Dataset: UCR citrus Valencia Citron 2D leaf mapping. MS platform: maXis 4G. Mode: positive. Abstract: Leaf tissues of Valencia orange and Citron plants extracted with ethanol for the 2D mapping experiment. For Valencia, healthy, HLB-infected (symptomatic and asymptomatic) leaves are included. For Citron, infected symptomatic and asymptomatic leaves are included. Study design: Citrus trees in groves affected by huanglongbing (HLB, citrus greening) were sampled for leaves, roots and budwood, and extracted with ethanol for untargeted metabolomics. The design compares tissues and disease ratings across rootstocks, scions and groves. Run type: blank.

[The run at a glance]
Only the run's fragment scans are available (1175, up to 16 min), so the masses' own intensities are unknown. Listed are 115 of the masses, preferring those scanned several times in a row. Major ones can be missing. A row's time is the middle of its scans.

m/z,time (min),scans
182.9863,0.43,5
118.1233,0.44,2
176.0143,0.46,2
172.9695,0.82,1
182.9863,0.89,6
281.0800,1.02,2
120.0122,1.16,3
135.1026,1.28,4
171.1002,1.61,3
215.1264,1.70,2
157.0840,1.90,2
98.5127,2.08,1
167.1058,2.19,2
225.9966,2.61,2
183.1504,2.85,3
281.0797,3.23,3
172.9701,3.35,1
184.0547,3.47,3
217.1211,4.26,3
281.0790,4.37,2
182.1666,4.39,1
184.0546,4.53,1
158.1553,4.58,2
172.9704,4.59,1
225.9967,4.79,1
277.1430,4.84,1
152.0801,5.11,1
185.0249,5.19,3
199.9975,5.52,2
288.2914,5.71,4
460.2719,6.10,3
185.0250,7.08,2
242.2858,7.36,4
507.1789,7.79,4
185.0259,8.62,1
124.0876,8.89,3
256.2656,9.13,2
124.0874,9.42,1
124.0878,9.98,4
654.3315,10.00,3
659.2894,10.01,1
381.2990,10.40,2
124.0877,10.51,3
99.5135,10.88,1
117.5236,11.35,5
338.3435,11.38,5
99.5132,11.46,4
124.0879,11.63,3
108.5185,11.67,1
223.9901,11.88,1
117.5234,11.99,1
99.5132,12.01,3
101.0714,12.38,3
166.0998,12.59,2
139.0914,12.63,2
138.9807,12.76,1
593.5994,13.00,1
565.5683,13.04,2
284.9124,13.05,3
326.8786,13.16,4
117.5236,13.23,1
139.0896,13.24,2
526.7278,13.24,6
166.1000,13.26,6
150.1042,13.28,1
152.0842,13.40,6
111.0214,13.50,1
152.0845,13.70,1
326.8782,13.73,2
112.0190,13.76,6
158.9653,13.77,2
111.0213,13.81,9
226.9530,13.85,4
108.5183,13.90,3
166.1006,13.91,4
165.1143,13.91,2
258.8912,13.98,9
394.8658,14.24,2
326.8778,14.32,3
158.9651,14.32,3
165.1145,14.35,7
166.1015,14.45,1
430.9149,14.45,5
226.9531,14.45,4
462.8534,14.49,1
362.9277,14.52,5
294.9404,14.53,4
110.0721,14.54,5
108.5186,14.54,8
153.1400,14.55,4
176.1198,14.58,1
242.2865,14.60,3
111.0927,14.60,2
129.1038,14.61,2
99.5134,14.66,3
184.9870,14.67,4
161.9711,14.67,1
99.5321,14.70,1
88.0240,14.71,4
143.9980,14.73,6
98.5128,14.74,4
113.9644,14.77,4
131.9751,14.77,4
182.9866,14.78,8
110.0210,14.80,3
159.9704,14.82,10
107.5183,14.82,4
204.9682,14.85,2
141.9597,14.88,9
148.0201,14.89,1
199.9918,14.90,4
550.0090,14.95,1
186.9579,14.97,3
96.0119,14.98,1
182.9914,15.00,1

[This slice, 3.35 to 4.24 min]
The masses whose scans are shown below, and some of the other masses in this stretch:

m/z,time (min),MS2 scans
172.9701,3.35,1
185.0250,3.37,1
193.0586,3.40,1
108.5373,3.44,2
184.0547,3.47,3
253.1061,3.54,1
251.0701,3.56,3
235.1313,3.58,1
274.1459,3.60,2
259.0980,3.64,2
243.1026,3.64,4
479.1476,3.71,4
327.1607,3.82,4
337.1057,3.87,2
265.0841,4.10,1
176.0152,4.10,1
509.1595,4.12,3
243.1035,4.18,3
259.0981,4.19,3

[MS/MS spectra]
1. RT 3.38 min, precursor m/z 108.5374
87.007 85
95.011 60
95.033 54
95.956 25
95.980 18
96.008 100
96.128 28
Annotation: Formula: undetermined. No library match.

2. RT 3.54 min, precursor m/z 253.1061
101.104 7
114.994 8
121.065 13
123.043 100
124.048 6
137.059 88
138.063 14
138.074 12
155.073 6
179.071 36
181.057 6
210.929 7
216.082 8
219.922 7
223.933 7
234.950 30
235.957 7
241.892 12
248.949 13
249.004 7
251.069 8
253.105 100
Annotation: Ion formula probably C13H17O5+.
Annotated peaks:
- 121.065 C8H9O+ (loss of C5H8O4)
- 123.043 C7H7O2+ (loss of C6H10O3)
- 137.059 C8H9O2+ (loss of C5H8O3)
- 179.071 C10H11O3+ (loss of C3H6O2)
- 253.105 C13H17O5+ precursor

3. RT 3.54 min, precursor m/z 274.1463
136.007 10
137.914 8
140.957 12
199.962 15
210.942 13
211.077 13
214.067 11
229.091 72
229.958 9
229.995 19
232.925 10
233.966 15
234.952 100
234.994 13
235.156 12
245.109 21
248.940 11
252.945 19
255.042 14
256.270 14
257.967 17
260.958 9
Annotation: Ion formula probably C16H20NO3+. A better scan would help confirm this. Some main peaks are unassigned, so the spectrum may be mixed.

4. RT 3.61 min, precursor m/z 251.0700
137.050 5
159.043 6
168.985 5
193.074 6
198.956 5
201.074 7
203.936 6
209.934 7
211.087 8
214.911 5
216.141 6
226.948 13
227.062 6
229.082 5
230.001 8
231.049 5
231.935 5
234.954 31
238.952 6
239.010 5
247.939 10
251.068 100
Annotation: Ion formula C14H12NaO3+; adduct and structure open. This ion alone may not settle the call.

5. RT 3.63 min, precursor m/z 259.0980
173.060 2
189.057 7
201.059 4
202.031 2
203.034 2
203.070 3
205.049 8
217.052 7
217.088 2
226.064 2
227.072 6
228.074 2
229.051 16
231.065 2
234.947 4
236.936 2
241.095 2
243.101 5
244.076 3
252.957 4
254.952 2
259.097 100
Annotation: Ion formula C15H15O4+; adduct and structure open. A better scan would help confirm this.

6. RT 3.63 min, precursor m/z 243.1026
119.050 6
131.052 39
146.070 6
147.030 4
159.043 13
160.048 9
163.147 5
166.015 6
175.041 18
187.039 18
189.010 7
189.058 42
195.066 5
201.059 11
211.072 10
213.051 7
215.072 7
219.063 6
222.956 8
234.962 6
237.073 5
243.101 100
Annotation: Ion formula C15H15O3+; adduct and structure open.

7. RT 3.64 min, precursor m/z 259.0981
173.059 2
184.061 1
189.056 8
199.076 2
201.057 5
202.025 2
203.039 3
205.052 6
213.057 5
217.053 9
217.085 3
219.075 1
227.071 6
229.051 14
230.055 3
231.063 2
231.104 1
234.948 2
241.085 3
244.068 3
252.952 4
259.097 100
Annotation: Ion formula C15H15O4+; adduct and structure open. A better scan would help confirm this.

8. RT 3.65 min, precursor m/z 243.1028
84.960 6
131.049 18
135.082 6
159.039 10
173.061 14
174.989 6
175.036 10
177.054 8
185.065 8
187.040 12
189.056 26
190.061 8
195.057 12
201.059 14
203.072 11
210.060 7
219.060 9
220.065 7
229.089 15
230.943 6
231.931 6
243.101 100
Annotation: Ion formula C15H15O3+; adduct and structure open.

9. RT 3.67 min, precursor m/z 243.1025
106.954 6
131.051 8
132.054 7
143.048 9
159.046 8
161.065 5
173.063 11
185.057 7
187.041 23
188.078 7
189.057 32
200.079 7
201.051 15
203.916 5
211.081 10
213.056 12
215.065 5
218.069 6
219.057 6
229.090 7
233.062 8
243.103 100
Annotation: Ion formula probably C15H15O3+.

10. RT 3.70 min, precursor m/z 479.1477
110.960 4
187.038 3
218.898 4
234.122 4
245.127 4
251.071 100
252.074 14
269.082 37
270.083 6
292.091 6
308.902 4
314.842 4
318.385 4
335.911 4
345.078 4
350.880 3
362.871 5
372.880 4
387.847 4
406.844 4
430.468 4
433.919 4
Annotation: Ion formula C28H24NaO6+; adduct and structure open. A better scan would help confirm this.
Annotated peaks:
- 251.071 C16H11O3+
- 269.082 C16H13O4+

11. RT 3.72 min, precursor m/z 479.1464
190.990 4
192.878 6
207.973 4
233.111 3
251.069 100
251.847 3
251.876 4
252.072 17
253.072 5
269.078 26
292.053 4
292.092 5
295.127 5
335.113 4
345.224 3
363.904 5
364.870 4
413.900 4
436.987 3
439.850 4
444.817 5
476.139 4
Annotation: Ion formula probably C28H24NaO6+. A better scan would help confirm this.

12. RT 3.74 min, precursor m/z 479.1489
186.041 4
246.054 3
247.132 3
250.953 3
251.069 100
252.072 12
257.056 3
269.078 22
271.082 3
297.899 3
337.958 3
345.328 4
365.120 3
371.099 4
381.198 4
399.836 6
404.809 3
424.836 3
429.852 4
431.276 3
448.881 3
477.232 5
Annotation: Ion formula C28H24NaO6+; adduct and structure open. A better scan would help confirm this.

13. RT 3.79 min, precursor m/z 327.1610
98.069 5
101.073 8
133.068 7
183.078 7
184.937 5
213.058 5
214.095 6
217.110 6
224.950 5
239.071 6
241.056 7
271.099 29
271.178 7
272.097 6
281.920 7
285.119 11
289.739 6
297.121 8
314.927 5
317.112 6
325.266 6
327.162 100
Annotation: Ion formula probably C20H23O4+. A better scan would help confirm this.

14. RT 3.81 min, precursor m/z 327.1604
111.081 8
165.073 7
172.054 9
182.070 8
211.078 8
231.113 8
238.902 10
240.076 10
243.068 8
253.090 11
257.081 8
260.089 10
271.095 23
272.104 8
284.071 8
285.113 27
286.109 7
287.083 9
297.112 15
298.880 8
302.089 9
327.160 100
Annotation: Ion formula C20H23O4+; adduct and structure open. A better scan would help confirm this.

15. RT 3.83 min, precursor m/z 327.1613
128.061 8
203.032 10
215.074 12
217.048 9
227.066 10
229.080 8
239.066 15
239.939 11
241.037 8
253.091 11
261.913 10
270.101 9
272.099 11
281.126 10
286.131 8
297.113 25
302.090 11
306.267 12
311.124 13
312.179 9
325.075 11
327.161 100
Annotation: Ion formula probably C20H23O4+. A better scan would help confirm this.

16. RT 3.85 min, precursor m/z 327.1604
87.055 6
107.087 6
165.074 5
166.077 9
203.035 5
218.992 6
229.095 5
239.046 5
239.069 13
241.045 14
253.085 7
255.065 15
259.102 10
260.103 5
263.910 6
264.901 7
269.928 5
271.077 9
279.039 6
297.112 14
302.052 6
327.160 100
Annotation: Ion formula probably C20H23O4+.

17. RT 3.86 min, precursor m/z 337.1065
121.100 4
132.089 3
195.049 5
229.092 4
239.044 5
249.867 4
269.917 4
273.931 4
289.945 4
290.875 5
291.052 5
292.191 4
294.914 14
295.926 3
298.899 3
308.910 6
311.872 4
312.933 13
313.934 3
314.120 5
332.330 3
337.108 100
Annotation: Ion formula probably C18H18NaO5+. A better scan would help confirm this.

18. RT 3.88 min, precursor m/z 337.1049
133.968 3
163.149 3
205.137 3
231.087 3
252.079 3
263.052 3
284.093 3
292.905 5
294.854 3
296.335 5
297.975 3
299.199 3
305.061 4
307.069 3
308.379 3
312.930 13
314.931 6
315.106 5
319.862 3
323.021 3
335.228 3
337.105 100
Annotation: Ion formula probably C18H18NaO5+. A better scan would help confirm this.

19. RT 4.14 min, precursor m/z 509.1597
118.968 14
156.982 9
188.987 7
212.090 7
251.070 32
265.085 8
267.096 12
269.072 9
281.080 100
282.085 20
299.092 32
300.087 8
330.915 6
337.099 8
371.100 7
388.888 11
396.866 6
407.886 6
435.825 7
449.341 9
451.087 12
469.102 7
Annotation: Ranked ion formulas (unconfirmed): C19H29N2O14+, score 0.09. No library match.

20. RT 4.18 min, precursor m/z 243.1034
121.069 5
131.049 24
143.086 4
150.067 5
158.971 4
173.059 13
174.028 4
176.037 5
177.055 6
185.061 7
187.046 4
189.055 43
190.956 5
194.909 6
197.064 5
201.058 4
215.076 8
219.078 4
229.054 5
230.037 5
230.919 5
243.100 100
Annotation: C15H15O3+; most likely C15H14O3 as [M+H]+. No structure assigned. Likely class: Coumarins and derivatives.
Structure candidates, most likely first:
- Auraptenol, C=C(C)C(O)Cc1c(OC)ccc2ccc(=O)oc12 as [M+H-H2O]+ 0.13
- 7-methoxy-8-[(1Z,3E)-penta-1,3-dienyl]chromen-2-one, CC=CC=Cc1c(OC)ccc2ccc(=O)oc12 as [M+H]+ 0.03
- none of these 0.84
Annotated peaks:
- 131.049 C9H7O+ (loss of C6H8O2)
- 143.086 C11H11+ (loss of C4H4O3)
- 173.059 C11H9O2+ (loss of C4H6O)
- 177.055 C10H9O3+ (loss of C5H6)
- 185.061 C12H9O2+ (loss of C3H6O)
- 189.055 C11H9O3+ (loss of C4H6)
- 243.100 C15H15O3+ precursor

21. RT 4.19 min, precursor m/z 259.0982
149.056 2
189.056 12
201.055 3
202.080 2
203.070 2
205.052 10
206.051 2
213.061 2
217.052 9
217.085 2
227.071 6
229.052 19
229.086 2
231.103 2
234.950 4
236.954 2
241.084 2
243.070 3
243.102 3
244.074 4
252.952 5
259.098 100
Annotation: Ion formula C15H15O4+; adduct and structure open. A better scan would help confirm this.

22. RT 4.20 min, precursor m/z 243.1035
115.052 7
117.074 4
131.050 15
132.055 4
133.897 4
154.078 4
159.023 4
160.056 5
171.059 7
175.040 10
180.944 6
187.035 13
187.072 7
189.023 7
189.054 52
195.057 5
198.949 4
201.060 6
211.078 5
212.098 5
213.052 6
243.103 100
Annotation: Ion formula probably C15H15O3+. Likely class: Coumarins and derivatives.
Annotated peaks:
- 131.050 C9H7O+ (loss of C6H8O2)
- 175.040 C10H7O3+ (loss of C5H8)
- 189.054 C11H9O3+ (loss of C4H6)
- 243.103 C15H15O3+ precursor

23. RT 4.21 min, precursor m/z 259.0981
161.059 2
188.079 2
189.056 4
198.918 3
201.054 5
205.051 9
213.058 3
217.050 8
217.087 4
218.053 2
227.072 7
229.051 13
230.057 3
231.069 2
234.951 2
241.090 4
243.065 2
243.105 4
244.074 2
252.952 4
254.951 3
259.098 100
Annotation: C15H15O4+; most likely C15H14O4 as [M+H]+. No structure assigned.
Structure candidates for C15H14O4 [M+H]+, most likely first:
- Xanthoxyletin, COc1c2c(cc3oc(=O)ccc13)OC(C)(C)C=C2 0.24
- 5-Methoxyseselin, COc1cc2c(c3oc(=O)ccc13)C=CC(C)(C)O2 0.07
- none of these 0.69
Annotated peaks:
- 161.059 C10H9O2+ (loss of C5H6O2)
- 189.056 C11H9O3+ (loss of C4H6O)
- 201.054 C12H9O3+ (loss of C3H6O)
- 205.051 C11H9O4+ (loss of C4H6)
- 217.050 C12H9O4+ (loss of C3H6)
- 217.087 C13H13O3+ (loss of C2H2O)
- 227.072 C14H11O3+ (loss of CH4O)
- 229.051 C13H9O4+ (loss of C2H6)
- 243.065 C14H11O4+ (loss of CH4)
- 259.098 C15H15O4+ precursor

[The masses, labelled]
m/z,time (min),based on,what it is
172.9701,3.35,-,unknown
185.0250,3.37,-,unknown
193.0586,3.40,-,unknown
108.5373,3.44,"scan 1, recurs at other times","unknown (perhaps background, or a peak's tail)"
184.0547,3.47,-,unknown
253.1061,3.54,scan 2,tentatively C13H17O5+
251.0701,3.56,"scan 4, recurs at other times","probably C14H12NaO3+ (perhaps background, or a peak's tail)"
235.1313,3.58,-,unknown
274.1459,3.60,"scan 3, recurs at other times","tentatively C16H20NO3+ (the spectrum may be mixed) (perhaps background, or a peak's tail)"
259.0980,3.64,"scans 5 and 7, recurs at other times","probably C15H15O4+ (perhaps background, or a peak's tail)"
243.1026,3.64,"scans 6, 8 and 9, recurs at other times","probably C15H15O3+ (perhaps background, or a peak's tail)"
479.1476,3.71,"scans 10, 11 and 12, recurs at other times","probably C28H24NaO6+ (perhaps background, or a peak's tail)"
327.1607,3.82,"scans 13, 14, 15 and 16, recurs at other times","tentatively C20H23O4+ (perhaps background, or a peak's tail)"
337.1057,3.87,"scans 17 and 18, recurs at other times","tentatively C18H18NaO5+ (perhaps background, or a peak's tail)"
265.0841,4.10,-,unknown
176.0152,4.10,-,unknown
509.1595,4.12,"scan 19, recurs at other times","unknown (perhaps background, or a peak's tail)"
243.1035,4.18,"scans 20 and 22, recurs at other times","probably C15H14O3 [M+H]+ (perhaps background, or a peak's tail)"
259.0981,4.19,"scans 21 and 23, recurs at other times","probably C15H14O4 [M+H]+ (perhaps background, or a peak's tail)"